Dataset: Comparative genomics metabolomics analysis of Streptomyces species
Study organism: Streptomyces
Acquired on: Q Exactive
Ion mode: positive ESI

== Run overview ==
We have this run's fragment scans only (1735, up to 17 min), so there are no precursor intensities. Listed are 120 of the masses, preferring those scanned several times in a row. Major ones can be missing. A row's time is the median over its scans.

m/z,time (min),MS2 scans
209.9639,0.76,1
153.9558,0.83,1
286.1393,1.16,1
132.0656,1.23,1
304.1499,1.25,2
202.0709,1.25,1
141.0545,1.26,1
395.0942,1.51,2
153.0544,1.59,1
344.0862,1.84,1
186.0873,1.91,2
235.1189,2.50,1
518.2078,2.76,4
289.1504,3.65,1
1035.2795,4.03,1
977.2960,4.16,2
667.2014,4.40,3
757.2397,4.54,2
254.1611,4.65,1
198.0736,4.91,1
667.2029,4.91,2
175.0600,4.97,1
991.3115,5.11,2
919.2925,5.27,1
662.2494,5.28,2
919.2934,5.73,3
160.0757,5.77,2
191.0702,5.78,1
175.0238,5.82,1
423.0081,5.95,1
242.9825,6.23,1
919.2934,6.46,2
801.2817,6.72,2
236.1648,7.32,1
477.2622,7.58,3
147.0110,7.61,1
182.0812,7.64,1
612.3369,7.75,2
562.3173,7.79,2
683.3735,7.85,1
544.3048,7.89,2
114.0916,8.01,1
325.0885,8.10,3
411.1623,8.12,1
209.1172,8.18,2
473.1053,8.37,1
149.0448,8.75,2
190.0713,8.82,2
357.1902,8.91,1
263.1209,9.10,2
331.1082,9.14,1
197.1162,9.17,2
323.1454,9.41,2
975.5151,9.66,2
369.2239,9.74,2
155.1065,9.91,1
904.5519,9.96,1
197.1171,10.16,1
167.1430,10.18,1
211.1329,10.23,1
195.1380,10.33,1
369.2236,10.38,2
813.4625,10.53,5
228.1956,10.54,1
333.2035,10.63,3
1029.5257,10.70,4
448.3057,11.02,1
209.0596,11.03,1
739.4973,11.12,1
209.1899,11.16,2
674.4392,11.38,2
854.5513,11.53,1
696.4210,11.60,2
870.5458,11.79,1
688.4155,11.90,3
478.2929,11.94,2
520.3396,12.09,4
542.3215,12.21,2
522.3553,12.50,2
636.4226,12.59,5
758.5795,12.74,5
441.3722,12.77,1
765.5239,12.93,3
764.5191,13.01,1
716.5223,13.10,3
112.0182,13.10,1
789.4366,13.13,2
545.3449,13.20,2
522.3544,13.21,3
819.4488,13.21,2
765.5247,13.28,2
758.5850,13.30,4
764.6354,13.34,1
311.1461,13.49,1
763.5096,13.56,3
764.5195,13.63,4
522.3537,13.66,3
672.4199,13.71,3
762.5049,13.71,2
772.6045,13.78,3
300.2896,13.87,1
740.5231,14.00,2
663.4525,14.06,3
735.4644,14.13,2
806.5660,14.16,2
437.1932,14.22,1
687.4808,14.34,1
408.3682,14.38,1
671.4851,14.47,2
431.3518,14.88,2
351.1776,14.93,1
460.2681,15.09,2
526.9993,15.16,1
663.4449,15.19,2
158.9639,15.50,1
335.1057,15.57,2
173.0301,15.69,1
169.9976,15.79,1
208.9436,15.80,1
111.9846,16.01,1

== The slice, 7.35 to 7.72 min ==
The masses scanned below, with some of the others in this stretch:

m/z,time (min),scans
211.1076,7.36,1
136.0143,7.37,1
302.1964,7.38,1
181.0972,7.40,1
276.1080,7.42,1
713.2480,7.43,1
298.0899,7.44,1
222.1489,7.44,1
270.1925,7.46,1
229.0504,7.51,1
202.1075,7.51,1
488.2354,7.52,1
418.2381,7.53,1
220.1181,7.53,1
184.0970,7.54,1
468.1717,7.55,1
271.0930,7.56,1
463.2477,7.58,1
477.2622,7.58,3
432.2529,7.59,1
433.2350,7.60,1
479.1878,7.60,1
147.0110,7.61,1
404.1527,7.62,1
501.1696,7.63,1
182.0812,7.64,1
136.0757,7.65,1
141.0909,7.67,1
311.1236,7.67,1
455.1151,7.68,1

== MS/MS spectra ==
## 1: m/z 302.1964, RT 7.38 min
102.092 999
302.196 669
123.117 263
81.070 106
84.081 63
[M+H]+ of C15H27NO5; best candidate, uncertain: CC1(C)CC(OC(=O)CCC(=O)O)CC(C)(C)N1CCO. Confidence 0.66.
Annotated peaks:
- 302.196 C15H28NO5+ precursor
- 123.117 C9H15+
- 102.092 C5H12NO+
- 84.081 C5H10N+
- 81.070 C6H9+
Candidates for C15H27NO5 [M+H]+, with the chance of each:
- CC1(C)CC(OC(=O)CCC(=O)O)CC(C)(C)N1CCO, p=66%
- CC1(C)CC(O)CC(C)(C)N1CCOC(=O)CCC(=O)O, p=5%
- CCON1C(C)(C)CC(OC(=O)CCC(=O)O)CC1(C)C, p=4%
- CC(O)N1C(C)(C)CC(OC(=O)CCC(=O)O)CC1(C)C, p=3%
- not listed, p=22%

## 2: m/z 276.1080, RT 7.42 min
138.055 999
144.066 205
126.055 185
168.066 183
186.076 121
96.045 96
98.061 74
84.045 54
Likely N-Acetylmuramic Acid, CC(=O)NC1C(O)OC(CO)C(O)C1OC(C)C(=O)O (C11H19NO8, [M+H-H2O]+). Confidence 0.77. Likely class: Organooxygen compounds.
Annotated peaks:
- 186.076 C8H12NO4+ (C3H6O3 lost)
- 168.066 C8H10NO3+
- 144.066 C6H10NO3+
- 138.055 C7H8NO2+
- 126.055 C6H8NO2+
- 98.061 C5H8NO+
- 96.045 C5H6NO+
- 84.045 C4H6NO+
Candidates, with the chance of each:
- N-Acetylmuramic Acid, CC(=O)NC1C(O)OC(CO)C(O)C1OC(C)C(=O)O as [M+H-H2O]+, p=77%
- CC(O)=NC1C2OCC(O2)C(O)C1OC(C)C(=O)O as [M+H]+, p=13%
- not listed, p=10%

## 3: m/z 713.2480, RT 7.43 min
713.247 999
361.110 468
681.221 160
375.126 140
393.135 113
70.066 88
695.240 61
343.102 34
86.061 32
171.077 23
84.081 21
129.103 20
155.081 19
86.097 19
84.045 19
Neutral losses: H2O to 695.240. Small ions: 171.077 C7H11N2O3+, 86.061 C4H8NO+, 70.066 C4H8N+. Commonly read as 70.066 (proline immonium), though other structures fit. Ranked ion formulas (unconfirmed): C33H36F3N8O5S+, score 0.50; C32H40F3N4O9S+, score 0.50. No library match.

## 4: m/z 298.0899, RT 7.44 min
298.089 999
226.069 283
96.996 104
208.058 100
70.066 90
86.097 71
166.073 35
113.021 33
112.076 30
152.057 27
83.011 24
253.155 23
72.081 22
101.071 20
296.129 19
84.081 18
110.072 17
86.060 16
The ion is C11H17NNaO7+. Another ion of the same compound would help confirm this. Confidence 0.98.
Annotated peaks:
- 298.089 C11H17NNaO7+ precursor
- 226.069 C8H13NNaO5+ (C3H4O2 lost)
- 208.058 C8H11NNaO4+ (C3H6O3 lost)
- 166.073 C5H12NO5+
- 152.057 C4H10NO5+
- 113.021 C3H6NaO3+
- 112.076 C6H10NO+
- 86.097 C5H12N+
- 86.060 C4H8NO+
- 84.081 C5H10N+
- 83.011 C2H4NaO2+
- 72.081 C4H10N+
- 70.066 C4H8N+

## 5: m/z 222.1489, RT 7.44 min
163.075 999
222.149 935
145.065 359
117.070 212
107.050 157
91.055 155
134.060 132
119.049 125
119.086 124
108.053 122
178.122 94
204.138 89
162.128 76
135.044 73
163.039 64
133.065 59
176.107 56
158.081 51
The ion is C13H20NO2+. Confidence 0.99.
Annotated peaks:
- 222.149 C13H20NO2+ precursor
- 204.138 C13H18NO+ (H2O lost)
- 178.122 C11H16NO+ (C2H4O lost)
- 176.107 C11H14NO+ (C2H6O lost)
- 163.075 C10H11O2+ (C3H9N lost)
- 162.128 C11H16N+ (C2H4O2 lost)
- 145.065 C10H9O+
- 135.044 C8H7O2+ (C5H13N lost)
- 134.060 C8H8NO+ (C5H12O lost)
- 133.065 C9H9O+ (C4H11NO lost)
- 119.086 C9H11+
- 119.049 C8H7O+
- 117.070 C9H9+
- 107.050 C7H7O+
- 91.055 C7H7+

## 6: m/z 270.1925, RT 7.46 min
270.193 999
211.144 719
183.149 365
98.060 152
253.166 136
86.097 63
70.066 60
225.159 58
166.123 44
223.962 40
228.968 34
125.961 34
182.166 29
Likely formula C12H23N5O2 ([M+H]+, ion C12H24N5O2+). Confidence 0.96. Likely class: Carboxylic acids and derivatives.
Annotated peaks:
- 270.193 C12H24N5O2+ precursor
- 253.166 C12H21N4O2+ (NH3 lost)
- 211.144 C11H19N2O2+ (CH5N3 lost)
- 183.149 C10H19N2O+ (C2H5N3O lost)
- 182.166 C10H20N3+ (C2H4N2O2 lost)
- 166.123 C10H16NO+
- 98.060 C5H8NO+
- 86.097 C5H12N+
- 70.066 C4H8N+
Candidates for C12H23N5O2 [M+H]+, with the chance of each:
- cyclo(L-Leu-Arg), CC(C)CC1NC(=O)C(CCCNC(=N)N)NC1=O, p=44%
- CCC(C)C1NC(=O)C(CCCNC(=N)N)NC1=O (in silico), p=7%
- not listed, p=49%

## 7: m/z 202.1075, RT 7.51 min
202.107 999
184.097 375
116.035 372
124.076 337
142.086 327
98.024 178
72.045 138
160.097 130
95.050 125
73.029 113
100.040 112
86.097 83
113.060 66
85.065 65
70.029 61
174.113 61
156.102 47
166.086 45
The ion is C9H16NO4+. Confidence 1.00.
Annotated peaks:
- 202.107 C9H16NO4+ precursor
- 184.097 C9H14NO3+ (H2O lost)
- 174.113 C8H16NO3+ (CO lost)
- 166.086 C9H12NO2+ (2 H2O lost)
- 160.097 C7H14NO3+ (C2H2O lost)
- 156.102 C8H14NO2+ (CH2O2 lost)
- 142.086 C7H12NO2+ (C2H4O2 lost)
- 124.076 C7H10NO+ (C2H6O3 lost)
- 116.035 C4H6NO3+ (C5H10O lost)
- 113.060 C6H9O2+ (C3H7NO2 lost)
- 100.040 C4H6NO2+
- 98.024 C4H4NO2+
- 95.050 C6H7O+
- 86.097 C5H12N+
- 85.065 C5H9O+
- 73.029 C3H5O2+
- 72.045 C3H6NO+
- 70.029 C3H4NO+

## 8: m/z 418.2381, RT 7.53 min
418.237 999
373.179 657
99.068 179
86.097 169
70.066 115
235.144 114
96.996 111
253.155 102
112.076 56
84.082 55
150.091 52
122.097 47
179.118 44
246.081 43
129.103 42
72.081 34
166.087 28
Small ions: 150.091 C9H12NO+, 129.103 C6H13N2O+, 122.097 C8H12N+, 112.076 C6H10NO+, 86.097 C5H12N+, 84.082 C5H10N+, 72.081 C4H10N+. Commonly read as 86.097 (leucine or isoleucine immonium), though other structures fit. No formula scored well. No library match.

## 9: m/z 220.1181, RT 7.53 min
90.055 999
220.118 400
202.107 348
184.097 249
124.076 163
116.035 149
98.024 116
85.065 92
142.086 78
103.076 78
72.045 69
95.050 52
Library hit: pantothenic acid; C9H17NO5; [M+H]+; CC(C)(CO)C(O)C(=O)NCCC(=O)O.
Annotated peaks:
- 220.118 C9H18NO5+ precursor
- 202.107 C9H16NO4+ (H2O lost)
- 184.097 C9H14NO3+ (2 H2O lost)
- 142.086 C7H12NO2+ (C2H6O3 lost)
- 124.076 C7H10NO+
- 116.035 C4H6NO3+ from *C(=O)NCCC(=O)O
- 103.076 C5H11O2+ from *C(O)C(C)(C)CO
- 98.024 C4H4NO2+
- 95.050 C6H7O+
- 90.055 C3H8NO2+
- 85.065 C5H9O+
- 72.045 C3H6NO+

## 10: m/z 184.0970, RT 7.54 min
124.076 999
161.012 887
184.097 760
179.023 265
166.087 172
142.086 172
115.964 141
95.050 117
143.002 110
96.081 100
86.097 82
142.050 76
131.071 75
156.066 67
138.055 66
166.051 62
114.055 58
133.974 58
Comes out with scan 9, and together they fit one molecule, C9H17NO5, as [M+H]+ there and [M+H-2H2O]+ here. That would make the ion C9H14NO3+.
Annotated peaks:
- 184.097 C9H14NO3+ precursor
- 166.087 C9H12NO2+ (H2O lost)
- 156.066 C7H10NO3+ (C2H4 lost)
- 142.086 C7H12NO2+ (C2H2O lost)
- 142.050 C6H8NO3+ (C3H6 lost)
- 138.055 C7H8NO2+ (C2H6O lost)
- 131.071 C6H11O3+ (C3H3N lost)
- 124.076 C7H10NO+ (C2H4O2 lost)
- 114.055 C5H8NO2+ (C4H6O lost)
- 96.081 C6H10N+ (C3H4O3 lost)
- 95.050 C6H7O+ (C3H7NO2 lost)
- 86.097 C5H12N+ (C4H2O3 lost)

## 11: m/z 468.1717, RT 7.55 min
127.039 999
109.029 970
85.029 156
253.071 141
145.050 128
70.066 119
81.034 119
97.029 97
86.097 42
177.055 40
Ranked ion formulas (unconfirmed): C18H30NO13+, score 0.64. Under C18H30NO13+: fragment formulas: 253.071 C12H13O6+, 177.055 C10H9O3+, 145.050 C6H9O4+, 127.039 C6H7O3+, 109.029 C6H5O2+, 97.029 C5H5O2+, 86.097 C5H12N+, 85.029 C4H5O2+, 81.034 C5H5O+, 70.066 C4H8N+. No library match.

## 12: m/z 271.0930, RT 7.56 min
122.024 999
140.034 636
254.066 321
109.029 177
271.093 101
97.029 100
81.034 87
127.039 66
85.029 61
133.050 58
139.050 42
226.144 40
Likely formula C11H14N2O6 ([M+H]+, ion C11H15N2O6+). Confidence 0.74.
Annotated peaks:
- 271.093 C11H15N2O6+ precursor
- 254.066 C11H12NO6+ (NH3 lost)
- 140.034 C6H6NO3+
- 139.050 C6H7N2O2+
- 133.050 C5H9O4+
- 127.039 C6H7O3+
- 122.024 C6H4NO2+
- 109.029 C6H5O2+
- 97.029 C5H5O2+
- 85.029 C4H5O2+
- 81.034 C5H5O+

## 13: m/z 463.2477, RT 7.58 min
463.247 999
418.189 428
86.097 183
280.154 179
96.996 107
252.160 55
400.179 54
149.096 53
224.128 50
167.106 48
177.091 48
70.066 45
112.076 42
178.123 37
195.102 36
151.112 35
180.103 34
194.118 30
Small ions: 149.096 C10H13O+, 112.076 C6H10NO+, 86.097 C5H12N+, 70.066 C4H8N+. Commonly read as 86.097 (leucine or isoleucine immonium), though other structures fit. No formula scored well. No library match.

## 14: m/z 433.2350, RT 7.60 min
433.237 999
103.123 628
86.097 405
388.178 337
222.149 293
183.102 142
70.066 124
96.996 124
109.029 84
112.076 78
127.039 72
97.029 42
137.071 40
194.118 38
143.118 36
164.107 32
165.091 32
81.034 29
Neutral losses: C2H7N to 388.178. Small ions: 164.107 C10H14NO+, 137.071 C7H9N2O+, 127.039 C6H7O3+, 112.076 C6H10NO+, 109.029 C6H5O2+, 103.123 C5H15N2+, 97.029 C5H5O2+, 86.097 C5H12N+, 70.066 C4H8N+. Commonly read as 86.097 (leucine or isoleucine immonium), 70.066 (proline immonium), though other structures fit. No formula scored well. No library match.

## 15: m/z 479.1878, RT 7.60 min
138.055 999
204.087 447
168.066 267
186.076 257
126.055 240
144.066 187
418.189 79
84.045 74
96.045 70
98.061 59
[M+H-H2O]+ of C19H32N2O13; probably (NAG)(NAM)-None, CC(=O)NC1C(OC2C(CO)OC(O)C(NC(C)=O)C2OC(C)C(=O)O)OC(CO)C(O)C1O or a near isomer. Confidence 0.82.
Annotated peaks:
- 204.087 C8H14NO5+
- 186.076 C8H12NO4+
- 168.066 C8H10NO3+
- 144.066 C6H10NO3+
- 138.055 C7H8NO2+
- 126.055 C6H8NO2+
- 98.061 C5H8NO+
- 96.045 C5H6NO+
- 84.045 C4H6NO+
Candidates, with the chance of each:
- (NAG)(NAM)-None, CC(=O)NC1C(OC2C(CO)OC(O)C(NC(C)=O)C2OC(C)C(=O)O)OC(CO)C(O)C1O as [M+H-H2O]+, p=24%
- (NAG)(anNAM)-None, CC(=O)NC1C(OC2C3COC(O3)C(NC(C)=O)C2OC(C)C(=O)O)OC(CO)C(O)C1O as [M+H]+, p=7%
- beta-MurNAc-(1->4)-GlcpNAc, CC(=O)NC1C(O)OC(CO)C(OC2OC(CO)C(O)C(OC(C)C(=O)O)C2NC(C)=O)C1O as [M+H-H2O]+, p=7%
- CC(=O)NC1C(OC(=O)C(C)OC2C(O)C(CO)OC(O)C2NC(C)=O)OC(CO)C(O)C1O as [M+H-H2O]+, p=3%
- not listed, p=59%

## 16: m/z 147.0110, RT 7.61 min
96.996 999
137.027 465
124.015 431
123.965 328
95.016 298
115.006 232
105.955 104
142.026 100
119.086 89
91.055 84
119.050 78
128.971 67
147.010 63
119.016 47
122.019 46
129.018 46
No formula scored well. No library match.

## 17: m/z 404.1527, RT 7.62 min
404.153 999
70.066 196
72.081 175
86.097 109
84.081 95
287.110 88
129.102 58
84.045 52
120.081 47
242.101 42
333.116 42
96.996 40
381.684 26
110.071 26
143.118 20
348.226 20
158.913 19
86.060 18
Neutral losses: C6H10O5 to 242.101. Small ions: 143.118 C7H15N2O+, 129.102 C6H13N2O+, 120.081 C8H10N+, 110.071 C5H8N3+, 86.097 C5H12N+, 86.060 C4H8NO+, 84.081 C5H10N+, 84.045 C4H6NO+, 72.081 C4H10N+, 70.066 C4H8N+. Commonly read as 120.081 (phenylalanine immonium), 86.097 (leucine or isoleucine immonium), 84.081 (lysine or pipecolate immonium), though other structures fit. No formula scored well. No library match.

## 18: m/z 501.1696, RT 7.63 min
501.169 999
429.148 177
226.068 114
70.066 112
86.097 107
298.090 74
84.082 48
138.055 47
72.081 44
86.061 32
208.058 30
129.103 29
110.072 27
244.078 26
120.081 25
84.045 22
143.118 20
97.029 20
Tentative composition C19H30N2NaO12+. Another ion of the same compound would help confirm this. Confidence 0.90.
Annotated peaks:
- 501.169 C19H30N2NaO12+ precursor
- 208.058 C8H11NNaO4+
- 143.118 C7H15N2O+
- 138.055 C7H8NO2+
- 129.103 C6H13N2O+
- 120.081 C8H10N+
- 97.029 C5H5O2+
- 86.097 C5H12N+
- 86.061 C4H8NO+
- 84.082 C5H10N+
- 84.045 C4H6NO+
- 72.081 C4H10N+
- 70.066 C4H8N+

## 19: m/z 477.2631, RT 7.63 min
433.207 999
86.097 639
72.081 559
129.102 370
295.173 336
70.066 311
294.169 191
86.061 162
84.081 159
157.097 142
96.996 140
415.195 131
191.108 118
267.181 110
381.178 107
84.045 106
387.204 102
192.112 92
Small ions: 129.102 C6H13N2O+, 86.097 C5H12N+, 86.061 C4H8NO+, 84.081 C5H10N+, 72.081 C4H10N+, 70.066 C4H8N+. Commonly read as 86.097 (leucine or isoleucine immonium), 84.081 (lysine or pipecolate immonium), 70.066 (proline immonium), though other structures fit. No formula scored well. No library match.

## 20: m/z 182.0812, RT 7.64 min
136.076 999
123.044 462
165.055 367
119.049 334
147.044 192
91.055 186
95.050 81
The ion is C9H12NO3+. Confidence 1.00.
Annotated peaks:
- 165.055 C9H9O3+ (NH3 lost)
- 147.044 C9H7O2+ (H2O + NH3 lost)
- 136.076 C8H10NO+ (CH2O2 lost)
- 123.044 C7H7O2+ (C2H5NO lost)
- 119.049 C8H7O+ (CH5NO2 lost)
- 95.050 C6H7O+ (C3H5NO2 lost)
- 91.055 C7H7+ (C2H5NO3 lost)

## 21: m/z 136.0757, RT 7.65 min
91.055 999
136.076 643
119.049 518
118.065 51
The ion is C8H10NO+. May be an in-source fragment. Confidence 1.00.
Annotated peaks:
- 136.076 C8H10NO+ precursor
- 119.049 C8H7O+ (NH3 lost)
- 118.065 C8H8N+ (H2O lost)
- 91.055 C7H7+ (CH3NO lost)

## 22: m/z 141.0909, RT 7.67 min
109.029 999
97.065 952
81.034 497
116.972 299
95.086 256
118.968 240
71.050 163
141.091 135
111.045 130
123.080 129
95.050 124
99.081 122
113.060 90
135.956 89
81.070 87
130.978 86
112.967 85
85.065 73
The ion is C8H13O2+. Confidence 0.98.
Annotated peaks:
- 141.091 C8H13O2+ precursor
- 123.080 C8H11O+ (H2O lost)
- 113.060 C6H9O2+ (C2H4 lost)
- 111.045 C6H7O2+ (C2H6 lost)
- 99.081 C6H11O+ (C2H2O lost)
- 97.065 C6H9O+ (C2H4O lost)
- 95.086 C7H11+ (CH2O2 lost)
- 95.050 C6H7O+ (C2H6O lost)
- 85.065 C5H9O+ (C3H4O lost)
- 81.070 C6H9+ (C2H4O2 lost)
- 81.034 C5H5O+ (C3H8O lost)
- 71.050 C4H7O+ (C4H6O lost)

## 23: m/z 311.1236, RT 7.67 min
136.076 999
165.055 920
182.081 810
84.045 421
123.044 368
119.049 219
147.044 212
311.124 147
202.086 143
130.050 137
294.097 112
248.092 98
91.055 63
C14H18N2O6, seen as [M+H]+. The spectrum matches Glutamyltyrosine, NC(CCC(=O)NC(Cc1ccc(O)cc1)C(=O)O)C(=O)O (MSI level 2).
Annotated peaks:
- 311.124 C14H19N2O6+ precursor
- 248.092 C13H14NO4+ (CH5NO2 lost)
- 202.086 C12H12NO2+
- 182.081 C9H12NO3+ from *NC(Cc1ccc(O)cc1)C(=O)O
- 165.055 C9H9O3+ from *C(Cc1ccc(O)cc1)C(=O)O
- 147.044 C9H7O2+
- 136.076 C8H10NO+ tyrosine immonium
- 130.050 C5H8NO3+ from *C(=O)CCC(N)C(=O)O
- 123.044 C7H7O2+
- 119.049 C8H7O+
- 91.055 C7H7+ benzyl/tropylium
- 84.045 C4H6NO+

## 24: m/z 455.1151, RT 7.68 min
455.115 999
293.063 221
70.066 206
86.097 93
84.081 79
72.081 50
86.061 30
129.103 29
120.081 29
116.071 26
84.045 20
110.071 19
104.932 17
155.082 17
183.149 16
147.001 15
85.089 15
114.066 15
Neutral losses: C6H10O5 to 293.063. Small ions: 155.082 C7H11N2O2+, 129.103 C6H13N2O+, 120.081 C8H10N+, 116.071 C5H10NO2+, 110.071 C5H8N3+, 86.097 C5H12N+, 86.061 C4H8NO+, 84.081 C5H10N+, 84.045 C4H6NO+, 72.081 C4H10N+, 70.066 C4H8N+. Commonly read as 86.097 (leucine or isoleucine immonium), 84.081 (lysine or pipecolate immonium), 70.066 (proline immonium), though other structures fit. Ranked ion formulas (unconfirmed): C16H27N2O9S2+, score 0.26. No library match.

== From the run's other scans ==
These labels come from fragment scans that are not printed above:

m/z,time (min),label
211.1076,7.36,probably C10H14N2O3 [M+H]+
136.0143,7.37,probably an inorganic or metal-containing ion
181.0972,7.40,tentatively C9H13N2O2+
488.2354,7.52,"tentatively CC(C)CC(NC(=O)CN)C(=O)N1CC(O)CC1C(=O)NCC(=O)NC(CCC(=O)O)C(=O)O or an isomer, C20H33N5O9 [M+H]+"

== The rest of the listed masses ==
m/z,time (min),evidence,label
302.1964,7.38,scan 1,"tentatively CC1(C)CC(OC(=O)CCC(=O)O)CC(C)(C)N1CCO, C15H27NO5 [M+H]+, usually a lab contaminant"
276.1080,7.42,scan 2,"likely N-Acetylmuramic Acid, C11H19NO8 [M+H-H2O]+"
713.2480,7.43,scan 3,unassigned
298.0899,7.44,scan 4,probably C11H17NNaO7+
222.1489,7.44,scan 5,C13H20NO2+
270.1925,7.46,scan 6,probably C12H23N5O2 [M+H]+
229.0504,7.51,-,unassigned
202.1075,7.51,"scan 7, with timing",probably [M+H-H2O]+ of the molecule that gives 220.1181 (putatively pantothenic acid)
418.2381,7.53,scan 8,unassigned
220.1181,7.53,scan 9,"putatively pantothenic acid, C9H17NO5 [M+H]+"
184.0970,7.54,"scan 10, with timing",probably [M+H-2H2O]+ of the molecule that gives 220.1181 (putatively pantothenic acid)
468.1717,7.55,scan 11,unassigned
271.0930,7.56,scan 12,probably C11H14N2O6 [M+H]+
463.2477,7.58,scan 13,unassigned
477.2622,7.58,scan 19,unassigned
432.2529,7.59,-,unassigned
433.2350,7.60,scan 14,unassigned
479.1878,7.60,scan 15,"likely (NAG)(NAM)-None or an isomer, C19H32N2O13 [M+H-H2O]+"
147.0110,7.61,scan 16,unassigned
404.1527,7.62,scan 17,unassigned
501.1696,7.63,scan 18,tentatively C19H30N2NaO12+
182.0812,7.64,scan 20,C9H12NO3+
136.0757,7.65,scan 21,C8H10NO+
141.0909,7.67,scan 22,C8H13O2+
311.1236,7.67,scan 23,"putatively Glutamyltyrosine, C14H18N2O6 [M+H]+"
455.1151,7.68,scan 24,unassigned

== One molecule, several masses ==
- At 7.53 min, 3 masses probably come from one molecule, putatively pantothenic acid (C9H17NO5): 220.1181 [M+H]+, 202.1075 [M+H-H2O]+ and 184.0970 [M+H-2H2O]+.